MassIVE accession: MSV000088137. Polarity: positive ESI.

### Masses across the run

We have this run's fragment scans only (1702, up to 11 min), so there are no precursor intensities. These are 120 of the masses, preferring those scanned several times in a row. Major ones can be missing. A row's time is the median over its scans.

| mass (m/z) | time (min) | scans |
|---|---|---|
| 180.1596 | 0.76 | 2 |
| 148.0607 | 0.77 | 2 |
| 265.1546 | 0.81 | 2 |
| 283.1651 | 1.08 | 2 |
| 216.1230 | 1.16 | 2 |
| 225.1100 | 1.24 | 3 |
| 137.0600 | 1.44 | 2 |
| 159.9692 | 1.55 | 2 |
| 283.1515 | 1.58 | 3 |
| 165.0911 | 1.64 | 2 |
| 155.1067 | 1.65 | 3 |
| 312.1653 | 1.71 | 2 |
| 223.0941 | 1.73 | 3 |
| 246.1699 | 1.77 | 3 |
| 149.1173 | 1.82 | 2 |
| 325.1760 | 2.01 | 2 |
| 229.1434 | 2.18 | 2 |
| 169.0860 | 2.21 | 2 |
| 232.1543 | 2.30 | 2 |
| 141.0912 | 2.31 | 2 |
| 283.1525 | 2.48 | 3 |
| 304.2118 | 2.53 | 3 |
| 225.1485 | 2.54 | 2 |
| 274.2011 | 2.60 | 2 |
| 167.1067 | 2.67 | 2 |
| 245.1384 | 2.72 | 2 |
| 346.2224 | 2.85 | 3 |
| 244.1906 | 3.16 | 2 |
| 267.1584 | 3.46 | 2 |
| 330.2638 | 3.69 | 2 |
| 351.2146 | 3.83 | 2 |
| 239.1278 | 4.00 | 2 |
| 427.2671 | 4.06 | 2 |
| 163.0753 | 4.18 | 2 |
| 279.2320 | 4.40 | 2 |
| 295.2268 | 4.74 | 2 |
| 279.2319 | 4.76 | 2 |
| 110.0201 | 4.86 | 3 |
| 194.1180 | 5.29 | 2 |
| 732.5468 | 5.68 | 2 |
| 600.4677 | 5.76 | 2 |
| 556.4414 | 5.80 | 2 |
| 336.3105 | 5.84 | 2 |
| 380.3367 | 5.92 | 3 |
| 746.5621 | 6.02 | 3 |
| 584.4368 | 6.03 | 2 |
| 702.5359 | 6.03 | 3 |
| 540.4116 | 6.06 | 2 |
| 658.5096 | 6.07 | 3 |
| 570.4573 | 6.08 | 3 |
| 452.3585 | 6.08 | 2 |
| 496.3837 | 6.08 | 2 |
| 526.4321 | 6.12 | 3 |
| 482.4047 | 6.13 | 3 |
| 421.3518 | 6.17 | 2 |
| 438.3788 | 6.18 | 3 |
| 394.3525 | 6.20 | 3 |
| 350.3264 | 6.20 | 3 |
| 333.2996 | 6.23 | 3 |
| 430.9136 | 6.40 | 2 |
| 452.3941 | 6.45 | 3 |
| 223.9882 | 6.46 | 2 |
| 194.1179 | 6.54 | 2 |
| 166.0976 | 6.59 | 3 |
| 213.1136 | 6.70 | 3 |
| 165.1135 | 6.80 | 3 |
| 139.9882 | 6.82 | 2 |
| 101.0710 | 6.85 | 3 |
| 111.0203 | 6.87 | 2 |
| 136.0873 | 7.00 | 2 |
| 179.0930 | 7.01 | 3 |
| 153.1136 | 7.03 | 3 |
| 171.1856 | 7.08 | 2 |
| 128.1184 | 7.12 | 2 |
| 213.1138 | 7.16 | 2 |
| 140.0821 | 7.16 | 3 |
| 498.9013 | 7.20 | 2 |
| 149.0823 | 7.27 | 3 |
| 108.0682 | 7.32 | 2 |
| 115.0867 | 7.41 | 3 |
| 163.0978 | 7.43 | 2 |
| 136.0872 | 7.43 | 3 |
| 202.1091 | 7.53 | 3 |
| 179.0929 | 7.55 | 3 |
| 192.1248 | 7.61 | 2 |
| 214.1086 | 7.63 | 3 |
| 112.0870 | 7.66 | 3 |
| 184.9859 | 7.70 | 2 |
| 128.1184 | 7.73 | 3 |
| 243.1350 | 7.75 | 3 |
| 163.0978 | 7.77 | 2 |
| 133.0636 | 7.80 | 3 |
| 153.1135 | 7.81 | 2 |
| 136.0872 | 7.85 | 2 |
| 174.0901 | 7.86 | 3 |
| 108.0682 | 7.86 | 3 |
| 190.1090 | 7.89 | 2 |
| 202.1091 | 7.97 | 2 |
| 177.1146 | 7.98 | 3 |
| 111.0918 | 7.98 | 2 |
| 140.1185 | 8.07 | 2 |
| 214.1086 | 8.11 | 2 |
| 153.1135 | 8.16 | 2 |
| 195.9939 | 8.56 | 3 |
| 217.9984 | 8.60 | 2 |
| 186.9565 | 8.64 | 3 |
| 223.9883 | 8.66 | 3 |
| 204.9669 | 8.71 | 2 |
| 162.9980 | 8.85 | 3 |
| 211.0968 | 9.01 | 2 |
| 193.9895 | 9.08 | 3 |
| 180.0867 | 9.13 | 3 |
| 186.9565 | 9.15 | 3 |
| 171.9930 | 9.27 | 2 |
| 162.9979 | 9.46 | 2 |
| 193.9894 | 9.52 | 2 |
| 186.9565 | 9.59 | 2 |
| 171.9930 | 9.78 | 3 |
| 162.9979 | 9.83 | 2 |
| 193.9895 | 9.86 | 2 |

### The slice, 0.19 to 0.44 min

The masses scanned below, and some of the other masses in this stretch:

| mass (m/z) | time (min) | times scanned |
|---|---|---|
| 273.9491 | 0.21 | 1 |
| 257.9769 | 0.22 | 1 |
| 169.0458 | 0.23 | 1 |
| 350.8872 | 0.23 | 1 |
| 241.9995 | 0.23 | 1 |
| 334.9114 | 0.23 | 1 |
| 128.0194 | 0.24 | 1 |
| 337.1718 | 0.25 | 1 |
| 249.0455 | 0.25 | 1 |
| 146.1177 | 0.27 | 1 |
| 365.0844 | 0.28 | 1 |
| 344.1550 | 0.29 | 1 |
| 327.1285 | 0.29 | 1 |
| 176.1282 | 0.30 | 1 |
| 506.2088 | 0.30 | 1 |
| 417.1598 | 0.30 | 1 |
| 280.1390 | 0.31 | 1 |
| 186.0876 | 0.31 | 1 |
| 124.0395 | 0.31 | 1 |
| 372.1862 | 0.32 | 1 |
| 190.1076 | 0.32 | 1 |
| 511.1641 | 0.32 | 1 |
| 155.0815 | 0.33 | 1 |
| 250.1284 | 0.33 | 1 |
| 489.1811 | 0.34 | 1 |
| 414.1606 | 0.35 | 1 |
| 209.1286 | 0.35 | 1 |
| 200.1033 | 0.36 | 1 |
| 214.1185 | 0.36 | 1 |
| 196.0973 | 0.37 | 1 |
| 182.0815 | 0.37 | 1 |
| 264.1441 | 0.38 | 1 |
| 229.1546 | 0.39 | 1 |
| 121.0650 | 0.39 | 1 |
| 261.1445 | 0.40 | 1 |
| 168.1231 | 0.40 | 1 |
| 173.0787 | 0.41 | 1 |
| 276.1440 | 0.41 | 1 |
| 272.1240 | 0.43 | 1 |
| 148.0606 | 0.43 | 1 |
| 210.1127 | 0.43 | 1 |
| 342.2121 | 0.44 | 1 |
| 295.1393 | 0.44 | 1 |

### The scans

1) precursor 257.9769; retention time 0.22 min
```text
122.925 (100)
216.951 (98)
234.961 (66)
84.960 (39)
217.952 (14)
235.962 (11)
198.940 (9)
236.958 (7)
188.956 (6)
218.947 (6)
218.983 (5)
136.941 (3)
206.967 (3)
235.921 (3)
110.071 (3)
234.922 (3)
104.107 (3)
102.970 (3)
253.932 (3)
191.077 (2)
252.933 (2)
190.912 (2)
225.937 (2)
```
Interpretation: Likely inorganic or metal-containing ion. A better scan would help confirm this. Confidence 0.78.

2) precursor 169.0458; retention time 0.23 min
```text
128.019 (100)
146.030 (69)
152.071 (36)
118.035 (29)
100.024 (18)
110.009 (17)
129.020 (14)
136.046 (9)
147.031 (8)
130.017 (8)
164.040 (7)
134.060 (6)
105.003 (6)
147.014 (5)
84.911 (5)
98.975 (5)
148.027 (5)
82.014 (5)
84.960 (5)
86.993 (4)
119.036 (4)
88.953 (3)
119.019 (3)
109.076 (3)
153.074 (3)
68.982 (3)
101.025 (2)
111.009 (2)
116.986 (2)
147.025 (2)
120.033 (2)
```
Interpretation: Likely magnesium adduct ion: MgC5H9N2O3+. A better scan would help confirm this. Confidence 0.91.

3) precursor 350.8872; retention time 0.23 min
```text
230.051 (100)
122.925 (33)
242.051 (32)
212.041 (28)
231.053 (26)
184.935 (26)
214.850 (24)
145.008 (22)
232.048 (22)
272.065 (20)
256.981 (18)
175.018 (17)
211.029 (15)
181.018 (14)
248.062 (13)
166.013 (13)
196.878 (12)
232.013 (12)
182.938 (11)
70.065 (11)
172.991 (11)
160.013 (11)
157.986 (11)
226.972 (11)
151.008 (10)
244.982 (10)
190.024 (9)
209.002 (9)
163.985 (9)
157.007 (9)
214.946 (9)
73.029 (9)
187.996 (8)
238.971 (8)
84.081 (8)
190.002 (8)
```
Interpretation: Small ions: 84.081 C5H10N+, 73.029 C3H5O2+, 70.065 C4H8N+. No formula scored well. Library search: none.

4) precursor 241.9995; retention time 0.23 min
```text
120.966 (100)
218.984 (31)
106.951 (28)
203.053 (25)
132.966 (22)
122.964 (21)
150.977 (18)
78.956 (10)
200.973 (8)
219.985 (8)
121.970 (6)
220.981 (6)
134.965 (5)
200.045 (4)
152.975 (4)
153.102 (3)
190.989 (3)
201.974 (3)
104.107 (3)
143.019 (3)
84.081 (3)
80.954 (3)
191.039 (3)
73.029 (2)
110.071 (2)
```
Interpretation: Likely inorganic or metal-containing ion. Confidence 0.80.

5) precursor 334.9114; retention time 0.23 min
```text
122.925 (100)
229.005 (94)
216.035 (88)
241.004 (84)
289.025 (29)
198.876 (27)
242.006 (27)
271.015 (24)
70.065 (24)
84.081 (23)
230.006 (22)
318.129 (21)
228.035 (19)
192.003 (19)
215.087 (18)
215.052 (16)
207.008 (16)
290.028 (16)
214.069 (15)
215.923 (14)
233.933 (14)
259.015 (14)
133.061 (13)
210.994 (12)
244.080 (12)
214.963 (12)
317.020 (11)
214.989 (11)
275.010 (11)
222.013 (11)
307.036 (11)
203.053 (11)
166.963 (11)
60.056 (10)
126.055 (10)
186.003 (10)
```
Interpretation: Likely inorganic or metal-containing ion. A better scan would help confirm this. Confidence 0.78.

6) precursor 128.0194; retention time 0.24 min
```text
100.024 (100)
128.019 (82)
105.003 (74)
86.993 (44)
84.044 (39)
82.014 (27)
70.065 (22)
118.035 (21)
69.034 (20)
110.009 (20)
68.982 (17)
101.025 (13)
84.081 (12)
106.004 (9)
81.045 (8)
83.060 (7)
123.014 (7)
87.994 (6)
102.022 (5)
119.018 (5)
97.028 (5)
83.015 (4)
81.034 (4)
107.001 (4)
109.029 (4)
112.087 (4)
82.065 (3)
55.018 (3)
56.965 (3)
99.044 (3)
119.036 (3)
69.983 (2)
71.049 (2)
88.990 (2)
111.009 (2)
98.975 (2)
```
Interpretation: Likely magnesium adduct ion: MgC3H6NO3+. Confidence 0.79.

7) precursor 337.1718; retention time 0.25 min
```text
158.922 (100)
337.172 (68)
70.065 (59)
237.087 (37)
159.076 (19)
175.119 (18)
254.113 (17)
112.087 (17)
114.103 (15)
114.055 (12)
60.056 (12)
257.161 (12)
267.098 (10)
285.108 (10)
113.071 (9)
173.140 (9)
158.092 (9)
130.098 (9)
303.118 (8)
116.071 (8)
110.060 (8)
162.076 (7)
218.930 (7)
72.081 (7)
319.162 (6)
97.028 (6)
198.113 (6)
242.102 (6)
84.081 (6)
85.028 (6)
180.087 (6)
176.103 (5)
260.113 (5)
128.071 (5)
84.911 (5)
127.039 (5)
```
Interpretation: Likely formula C12H24N4O7 ([M+H]+, ion C12H25N4O7+). Confidence 0.98.
Fragment ions: 337.172: C12H25N4O7+ (precursor) | 319.162: C12H23N4O6+ (H2O lost) | 260.113: C11H18NO6+ (CH7N3O lost) | 257.161: C11H21N4O3+ (CH4O4 lost) | 254.113: C11H16N3O4+ | 242.102: C11H16NO5+ | 237.087: C11H13N2O4+ | 198.113: C10H16NO3+ | 180.087: C6H14NO5+ | 176.103: C6H14N3O3+ | 175.119: C6H15N4O2+ | 173.140: C7H17N4O+ | 162.076: C6H12NO4+ | 159.076: C6H11N2O3+ | 158.092: C6H12N3O2+ | 130.098: C5H12N3O+ | 128.071: C6H10NO2+ | 127.039: C6H7O3+ | 116.071: C5H10NO2+ | 114.103: C5H12N3+ | 114.055: C5H8NO2+ | 113.071: C5H9N2O+ | 112.087: C5H10N3+ | 110.060: C6H8NO+ | 97.028: C5H5O2+ | 85.028: C4H5O2+ | 84.081: C5H10N+ | 72.081: C4H10N+ | 70.065: C4H8N+

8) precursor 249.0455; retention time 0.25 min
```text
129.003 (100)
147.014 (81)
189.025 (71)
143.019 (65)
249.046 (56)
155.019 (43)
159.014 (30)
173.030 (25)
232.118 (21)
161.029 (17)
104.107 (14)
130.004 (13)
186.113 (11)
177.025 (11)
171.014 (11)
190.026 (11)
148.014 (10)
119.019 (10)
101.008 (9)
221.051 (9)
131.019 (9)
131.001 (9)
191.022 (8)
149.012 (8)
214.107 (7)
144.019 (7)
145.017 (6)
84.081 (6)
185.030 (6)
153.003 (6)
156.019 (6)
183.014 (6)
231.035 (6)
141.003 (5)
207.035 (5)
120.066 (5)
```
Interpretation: Neutral losses: C2H4O2 to 189.025. No formula scored well. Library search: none.

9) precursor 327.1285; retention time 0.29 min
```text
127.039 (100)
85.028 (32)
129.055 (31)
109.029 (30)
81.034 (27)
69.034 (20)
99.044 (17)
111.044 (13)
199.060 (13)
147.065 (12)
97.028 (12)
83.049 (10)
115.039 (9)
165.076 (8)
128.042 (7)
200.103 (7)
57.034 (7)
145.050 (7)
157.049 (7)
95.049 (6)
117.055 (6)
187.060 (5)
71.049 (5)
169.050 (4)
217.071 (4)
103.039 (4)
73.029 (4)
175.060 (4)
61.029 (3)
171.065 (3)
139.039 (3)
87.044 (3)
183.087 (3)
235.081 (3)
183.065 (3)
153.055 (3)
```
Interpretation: Composition C12H23O10+; not identified further. Confidence 1.00.
Possible structures for C12H24O11 [M+H-H2O]+ (probability): maltitol, OCC(O)C(O)C(OC1OC(CO)C(O)C(O)C1O)C(O)CO 28% | alpha-Galf-(1->2)-Gal-OH, OCC(O)C(O)C(O)C(CO)OC1OC(C(O)CO)C(O)C1O 3% | not listed 69%
Fragment ions: 217.071: C9H13O6+ | 199.060: C9H11O5+ | 169.050: C8H9O4+ | 165.076: C6H13O5+ | 157.049: C7H9O4+ | 147.065: C6H11O4+ | 145.050: C6H9O4+ | 129.055: C6H9O3+ | 127.039: C6H7O3+ | 117.055: C5H9O3+ | 115.039: C5H7O3+ | 111.044: C6H7O2+ | 109.029: C6H5O2+ | 99.044: C5H7O2+ | 97.028: C5H5O2+ | 95.049: C6H7O+ | 85.028: C4H5O2+ | 83.049: C5H7O+ | 81.034: C5H5O+ | 71.049: C4H7O+ | 69.034: C4H5O+ | 57.034: C3H5O+

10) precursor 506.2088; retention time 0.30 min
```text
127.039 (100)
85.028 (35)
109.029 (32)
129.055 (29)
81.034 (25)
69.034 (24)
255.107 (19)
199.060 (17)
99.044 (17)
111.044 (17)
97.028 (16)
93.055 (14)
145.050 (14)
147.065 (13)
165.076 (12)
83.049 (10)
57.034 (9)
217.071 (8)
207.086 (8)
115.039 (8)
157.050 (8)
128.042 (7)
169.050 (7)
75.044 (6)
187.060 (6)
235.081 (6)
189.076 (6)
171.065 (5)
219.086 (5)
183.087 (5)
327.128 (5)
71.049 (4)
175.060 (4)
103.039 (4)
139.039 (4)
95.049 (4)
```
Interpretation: Best ion formula, uncertain: C18H36NO15+. Confidence 0.78.
Fragment ions: 327.128: C12H23O10+ | 255.107: C9H19O8+ | 235.081: C9H15O7+ | 219.086: C9H15O6+ | 217.071: C9H13O6+ | 207.086: C8H15O6+ | 199.060: C9H11O5+ | 189.076: C8H13O5+ | 187.060: C8H11O5+ | 183.087: C6H15O6+ | 171.065: C8H11O4+ | 169.050: C8H9O4+ | 165.076: C6H13O5+ | 157.050: C7H9O4+ | 147.065: C6H11O4+ | 145.050: C6H9O4+ | 129.055: C6H9O3+ | 127.039: C6H7O3+ | 115.039: C5H7O3+ | 111.044: C6H7O2+ | 109.029: C6H5O2+ | 99.044: C5H7O2+ | 97.028: C5H5O2+ | 93.055: C3H9O3+ | 85.028: C4H5O2+ | 83.049: C5H7O+ | 81.034: C5H5O+ | 75.044: C3H7O2+ | 71.049: C4H7O+ | 69.034: C4H5O+ | 57.034: C3H5O+

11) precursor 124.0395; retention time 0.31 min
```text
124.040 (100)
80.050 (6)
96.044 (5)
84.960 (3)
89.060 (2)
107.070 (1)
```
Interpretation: [M+H]+ of C6H5NO2; probably nicotinic acid, O=C(O)c1cccnc1 or a near isomer. Confidence 0.80.
Possible structures for C6H5NO2 [M+H]+ (probability): nicotinic acid, O=C(O)c1cccnc1 50% | Isonicotinic acid, O=C(O)c1ccncc1 22% | not listed 28%
Fragment ions: 124.040: C6H6NO2+ (precursor) | 96.044: C5H6NO+ (CO lost) | 80.050: C5H6N+ (CO2 lost)

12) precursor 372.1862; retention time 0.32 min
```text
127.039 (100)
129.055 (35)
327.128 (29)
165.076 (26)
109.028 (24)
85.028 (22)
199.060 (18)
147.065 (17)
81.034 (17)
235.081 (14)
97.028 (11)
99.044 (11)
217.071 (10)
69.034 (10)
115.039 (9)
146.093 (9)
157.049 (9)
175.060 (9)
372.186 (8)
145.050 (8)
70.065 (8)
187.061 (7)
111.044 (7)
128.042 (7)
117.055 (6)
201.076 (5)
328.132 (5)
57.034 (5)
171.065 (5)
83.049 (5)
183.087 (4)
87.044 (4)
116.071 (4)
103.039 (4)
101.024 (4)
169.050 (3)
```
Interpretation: Best ion formula, uncertain: C14H30NO10+. Confidence 0.54.
Fragment ions: 372.186: C14H30NO10+ (precursor) | 327.128: C12H23O10+ (C2H7N lost) | 201.076: C9H13O5+ | 199.060: C9H11O5+ | 187.061: C8H11O5+ | 183.087: C6H15O6+ | 175.060: C7H11O5+ | 171.065: C8H11O4+ | 165.076: C6H13O5+ | 157.049: C7H9O4+ | 147.065: C6H11O4+ | 145.050: C6H9O4+ | 129.055: C6H9O3+ | 127.039: C6H7O3+ | 117.055: C5H9O3+ | 115.039: C5H7O3+ | 111.044: C6H7O2+ | 109.028: C6H5O2+ | 99.044: C5H7O2+ | 97.028: C5H5O2+ | 87.044: C4H7O2+ | 85.028: C4H5O2+ | 83.049: C5H7O+ | 81.034: C5H5O+ | 69.034: C4H5O+ | 57.034: C3H5O+

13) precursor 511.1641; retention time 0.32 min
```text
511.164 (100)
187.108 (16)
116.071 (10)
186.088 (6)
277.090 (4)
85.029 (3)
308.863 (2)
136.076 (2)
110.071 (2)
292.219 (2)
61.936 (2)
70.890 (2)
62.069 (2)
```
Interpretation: Composition C18H32NaO15+; not identified further. This ion alone may not settle the call.

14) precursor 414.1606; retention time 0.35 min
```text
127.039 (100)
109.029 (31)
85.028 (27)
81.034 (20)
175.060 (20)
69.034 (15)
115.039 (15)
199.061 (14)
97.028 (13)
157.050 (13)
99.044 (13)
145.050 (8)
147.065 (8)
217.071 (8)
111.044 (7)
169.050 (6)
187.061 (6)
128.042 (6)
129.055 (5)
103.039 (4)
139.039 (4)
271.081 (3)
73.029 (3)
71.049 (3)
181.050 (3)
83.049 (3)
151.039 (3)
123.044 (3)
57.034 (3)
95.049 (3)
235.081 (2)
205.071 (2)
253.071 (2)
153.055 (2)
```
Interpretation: Likely formula C15H24O12 ([M+NH4]+, ion C15H28NO12+). Confidence 0.80.
Fragment ions: 217.071: C9H13O6+ | 199.061: C9H11O5+ | 187.061: C8H11O5+ | 175.060: C7H11O5+ | 169.050: C8H9O4+ | 157.050: C7H9O4+ | 147.065: C6H11O4+ | 145.050: C6H9O4+ | 129.055: C6H9O3+ | 127.039: C6H7O3+ | 115.039: C5H7O3+ | 111.044: C6H7O2+ | 109.029: C6H5O2+ | 103.039: C4H7O3+ | 99.044: C5H7O2+ | 97.028: C5H5O2+ | 85.028: C4H5O2+ | 81.034: C5H5O+ | 69.034: C4H5O+

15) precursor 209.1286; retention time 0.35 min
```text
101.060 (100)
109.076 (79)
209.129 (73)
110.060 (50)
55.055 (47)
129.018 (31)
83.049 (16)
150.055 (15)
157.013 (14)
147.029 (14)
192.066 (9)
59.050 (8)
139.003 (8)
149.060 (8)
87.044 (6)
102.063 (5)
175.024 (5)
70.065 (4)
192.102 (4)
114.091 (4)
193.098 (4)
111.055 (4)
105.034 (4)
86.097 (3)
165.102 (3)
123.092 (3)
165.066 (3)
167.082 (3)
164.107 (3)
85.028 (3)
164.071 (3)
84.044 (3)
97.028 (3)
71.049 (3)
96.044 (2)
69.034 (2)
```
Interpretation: Best ion formula, uncertain: C11H17N2O2+. Confidence 0.84.
Fragment ions: 209.129: C11H17N2O2+ (precursor) | 150.055: C8H8NO2+ (C3H9N lost) | 149.060: C9H9O2+ (C2H8N2 lost) | 110.060: C6H8NO+ (C5H9NO lost) | 109.076: C6H9N2+ | 101.060: C5H9O2+ | 87.044: C4H7O2+ | 83.049: C5H7O+ | 70.065: C4H8N+ | 59.050: C3H7O+ | 55.055: C4H7+

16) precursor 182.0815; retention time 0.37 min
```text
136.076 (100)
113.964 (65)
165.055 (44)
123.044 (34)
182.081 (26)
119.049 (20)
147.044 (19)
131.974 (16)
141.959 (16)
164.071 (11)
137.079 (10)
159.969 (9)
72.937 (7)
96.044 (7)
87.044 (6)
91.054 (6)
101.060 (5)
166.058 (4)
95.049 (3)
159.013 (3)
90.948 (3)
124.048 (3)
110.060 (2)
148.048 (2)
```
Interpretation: Tentatively Tyrosine, NC(Cc1ccc(O)cc1)C(=O)O (C9H11NO3, [M+H]+). Confidence 0.67.
Possible structures for C9H11NO3 [M+H]+ (probability): Tyrosine, NC(Cc1ccc(O)cc1)C(=O)O 67% | not listed 33%
Fragment ions: 182.081: C9H12NO3+ (precursor) | 165.055: C9H9O3+ (NH3 lost) | 164.071: C9H10NO2+ (H2O lost) | 147.044: C9H7O2+ (H2O + NH3 lost) | 136.076: C8H10NO+ (CH2O2 lost) | 123.044: C7H7O2+ (C2H5NO lost) | 119.049: C8H7O+ (CH5NO2 lost) | 101.060: C5H9O2+ (C4H3NO lost) | 96.044: C5H6NO+ (C4H6O2 lost) | 91.054: C7H7+ (C2H5NO3 lost) | 87.044: C4H7O2+ (C5H5NO lost)

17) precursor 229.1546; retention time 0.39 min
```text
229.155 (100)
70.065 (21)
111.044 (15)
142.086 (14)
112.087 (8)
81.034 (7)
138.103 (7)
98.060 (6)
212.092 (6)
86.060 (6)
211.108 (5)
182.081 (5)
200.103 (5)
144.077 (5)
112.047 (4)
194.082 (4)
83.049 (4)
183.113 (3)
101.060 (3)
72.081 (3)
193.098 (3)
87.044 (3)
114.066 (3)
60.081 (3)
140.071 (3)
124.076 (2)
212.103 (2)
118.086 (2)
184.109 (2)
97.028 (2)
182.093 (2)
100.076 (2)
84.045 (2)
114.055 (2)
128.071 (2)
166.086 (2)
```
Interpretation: Best ion formula, uncertain: C11H21N2O3+. Confidence 0.60.
Fragment ions: 229.155: C11H21N2O3+ (precursor) | 183.113: C9H15N2O2+ (C2H6O lost) | 166.086: C9H12NO2+ | 142.086: C7H12NO2+ (C4H9NO lost) | 140.071: C7H10NO2+ (C4H11NO lost) | 128.071: C6H10NO2+ | 124.076: C7H10NO+ | 118.086: C5H12NO2+ | 114.055: C5H8NO2+ | 111.044: C6H7O2+ | 101.060: C5H9O2+ | 100.076: C5H10NO+ | 98.060: C5H8NO+ | 97.028: C5H5O2+ | 87.044: C4H7O2+ | 86.060: C4H8NO+ | 84.045: C4H6NO+ | 83.049: C5H7O+ | 81.034: C5H5O+ | 72.081: C4H10N+ | 70.065: C4H8N+ | 60.081: C3H10N+

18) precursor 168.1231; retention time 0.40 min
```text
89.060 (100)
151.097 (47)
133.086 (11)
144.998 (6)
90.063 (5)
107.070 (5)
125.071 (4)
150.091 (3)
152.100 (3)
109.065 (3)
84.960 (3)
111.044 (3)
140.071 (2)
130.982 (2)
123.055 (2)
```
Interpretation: Likely Triethylene glycol, OCCOCCOCCO (C6H14O4, [M+NH4]+). Confidence 0.71.
Possible structures for C6H14O4 [M+NH4]+ (probability): Triethylene glycol, OCCOCCOCCO 71% | not listed 29%
Fragment ions: 151.097: C6H15O4+ (NH3 lost) | 133.086: C6H13O3+ (H2O + NH3 lost) | 107.070: C4H11O3+ (C2H7NO lost) | 89.060: C4H9O2+

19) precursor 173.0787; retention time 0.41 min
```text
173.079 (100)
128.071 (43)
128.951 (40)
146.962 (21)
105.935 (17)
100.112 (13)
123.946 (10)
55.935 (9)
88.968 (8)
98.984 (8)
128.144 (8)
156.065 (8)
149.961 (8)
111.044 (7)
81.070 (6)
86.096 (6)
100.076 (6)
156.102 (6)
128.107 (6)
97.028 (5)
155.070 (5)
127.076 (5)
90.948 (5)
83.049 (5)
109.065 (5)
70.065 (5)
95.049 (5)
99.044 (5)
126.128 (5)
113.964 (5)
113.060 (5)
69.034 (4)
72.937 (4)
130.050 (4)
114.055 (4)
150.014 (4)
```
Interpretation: Comes out with scan 18, and together they fit one molecule, C6H14O4, as [M+NH4]+ there and [M+Na]+ here. From this scan alone: Likely inorganic or metal-containing ion. A better scan would help confirm this. Confidence 0.78.

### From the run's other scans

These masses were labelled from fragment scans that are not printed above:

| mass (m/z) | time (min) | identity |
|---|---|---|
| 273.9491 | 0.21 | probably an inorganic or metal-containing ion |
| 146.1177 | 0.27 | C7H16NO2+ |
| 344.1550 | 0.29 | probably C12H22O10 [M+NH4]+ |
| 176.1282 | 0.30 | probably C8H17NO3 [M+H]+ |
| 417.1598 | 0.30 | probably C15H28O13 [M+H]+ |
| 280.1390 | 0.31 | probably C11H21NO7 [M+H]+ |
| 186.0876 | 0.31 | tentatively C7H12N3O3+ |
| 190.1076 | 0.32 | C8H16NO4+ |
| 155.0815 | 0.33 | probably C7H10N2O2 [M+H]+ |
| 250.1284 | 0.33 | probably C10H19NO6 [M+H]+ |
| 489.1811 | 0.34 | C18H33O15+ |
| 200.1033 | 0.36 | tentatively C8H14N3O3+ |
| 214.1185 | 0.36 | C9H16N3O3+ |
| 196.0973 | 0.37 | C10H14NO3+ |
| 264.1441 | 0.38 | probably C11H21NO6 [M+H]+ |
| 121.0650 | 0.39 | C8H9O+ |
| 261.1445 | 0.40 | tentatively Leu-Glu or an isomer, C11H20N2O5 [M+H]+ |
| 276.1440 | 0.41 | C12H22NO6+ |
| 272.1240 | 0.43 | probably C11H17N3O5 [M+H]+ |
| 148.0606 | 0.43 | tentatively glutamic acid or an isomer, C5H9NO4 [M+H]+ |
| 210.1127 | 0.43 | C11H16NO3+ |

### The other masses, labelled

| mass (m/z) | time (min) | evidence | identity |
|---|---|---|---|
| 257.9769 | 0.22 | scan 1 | probably an inorganic or metal-containing ion |
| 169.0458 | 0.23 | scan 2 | probably a magnesium adduct ion |
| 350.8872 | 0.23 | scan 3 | unknown |
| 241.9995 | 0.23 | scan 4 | probably an inorganic or metal-containing ion |
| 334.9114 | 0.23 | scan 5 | probably an inorganic or metal-containing ion |
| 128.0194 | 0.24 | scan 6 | probably a magnesium adduct ion |
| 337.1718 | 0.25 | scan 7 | probably C12H24N4O7 [M+H]+ |
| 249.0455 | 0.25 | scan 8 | unknown |
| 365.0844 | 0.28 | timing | probably [M+K]+ of the molecule that gives 344.1550 (C12H22O10) |
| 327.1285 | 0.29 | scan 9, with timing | probably [M+H]+ of the molecule that gives 344.1550 (C12H22O10) |
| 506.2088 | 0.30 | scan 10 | tentatively C18H36NO15+ |
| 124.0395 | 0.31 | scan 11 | likely nicotinic acid or an isomer, C6H5NO2 [M+H]+ |
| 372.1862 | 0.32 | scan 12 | tentatively C14H30NO10+ |
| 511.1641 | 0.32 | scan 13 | probably C18H32NaO15+ |
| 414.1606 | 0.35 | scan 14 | probably C15H24O12 [M+NH4]+ |
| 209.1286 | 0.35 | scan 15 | tentatively C11H17N2O2+ |
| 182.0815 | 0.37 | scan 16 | tentatively Tyrosine, C9H11NO3 [M+H]+ |
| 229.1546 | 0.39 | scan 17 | tentatively C11H21N2O3+ |
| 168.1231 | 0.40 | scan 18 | likely Triethylene glycol, C6H14O4 [M+NH4]+, usually a lab contaminant |
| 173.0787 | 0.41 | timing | probably [M+Na]+ of the molecule that gives 168.1231 (likely Triethylene glycol), usually a lab contaminant |
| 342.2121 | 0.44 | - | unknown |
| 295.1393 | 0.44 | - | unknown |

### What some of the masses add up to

- At 0.29 min, 3 masses probably come from one molecule, C12H22O10: 344.1550 [M+NH4]+, 327.1285 [M+H]+ and 365.0844 [M+K]+.
- At 0.40 min, 2 masses probably come from one molecule, likely Triethylene glycol (C6H14O4), usually a lab contaminant: 168.1231 [M+NH4]+ and 173.0787 [M+Na]+.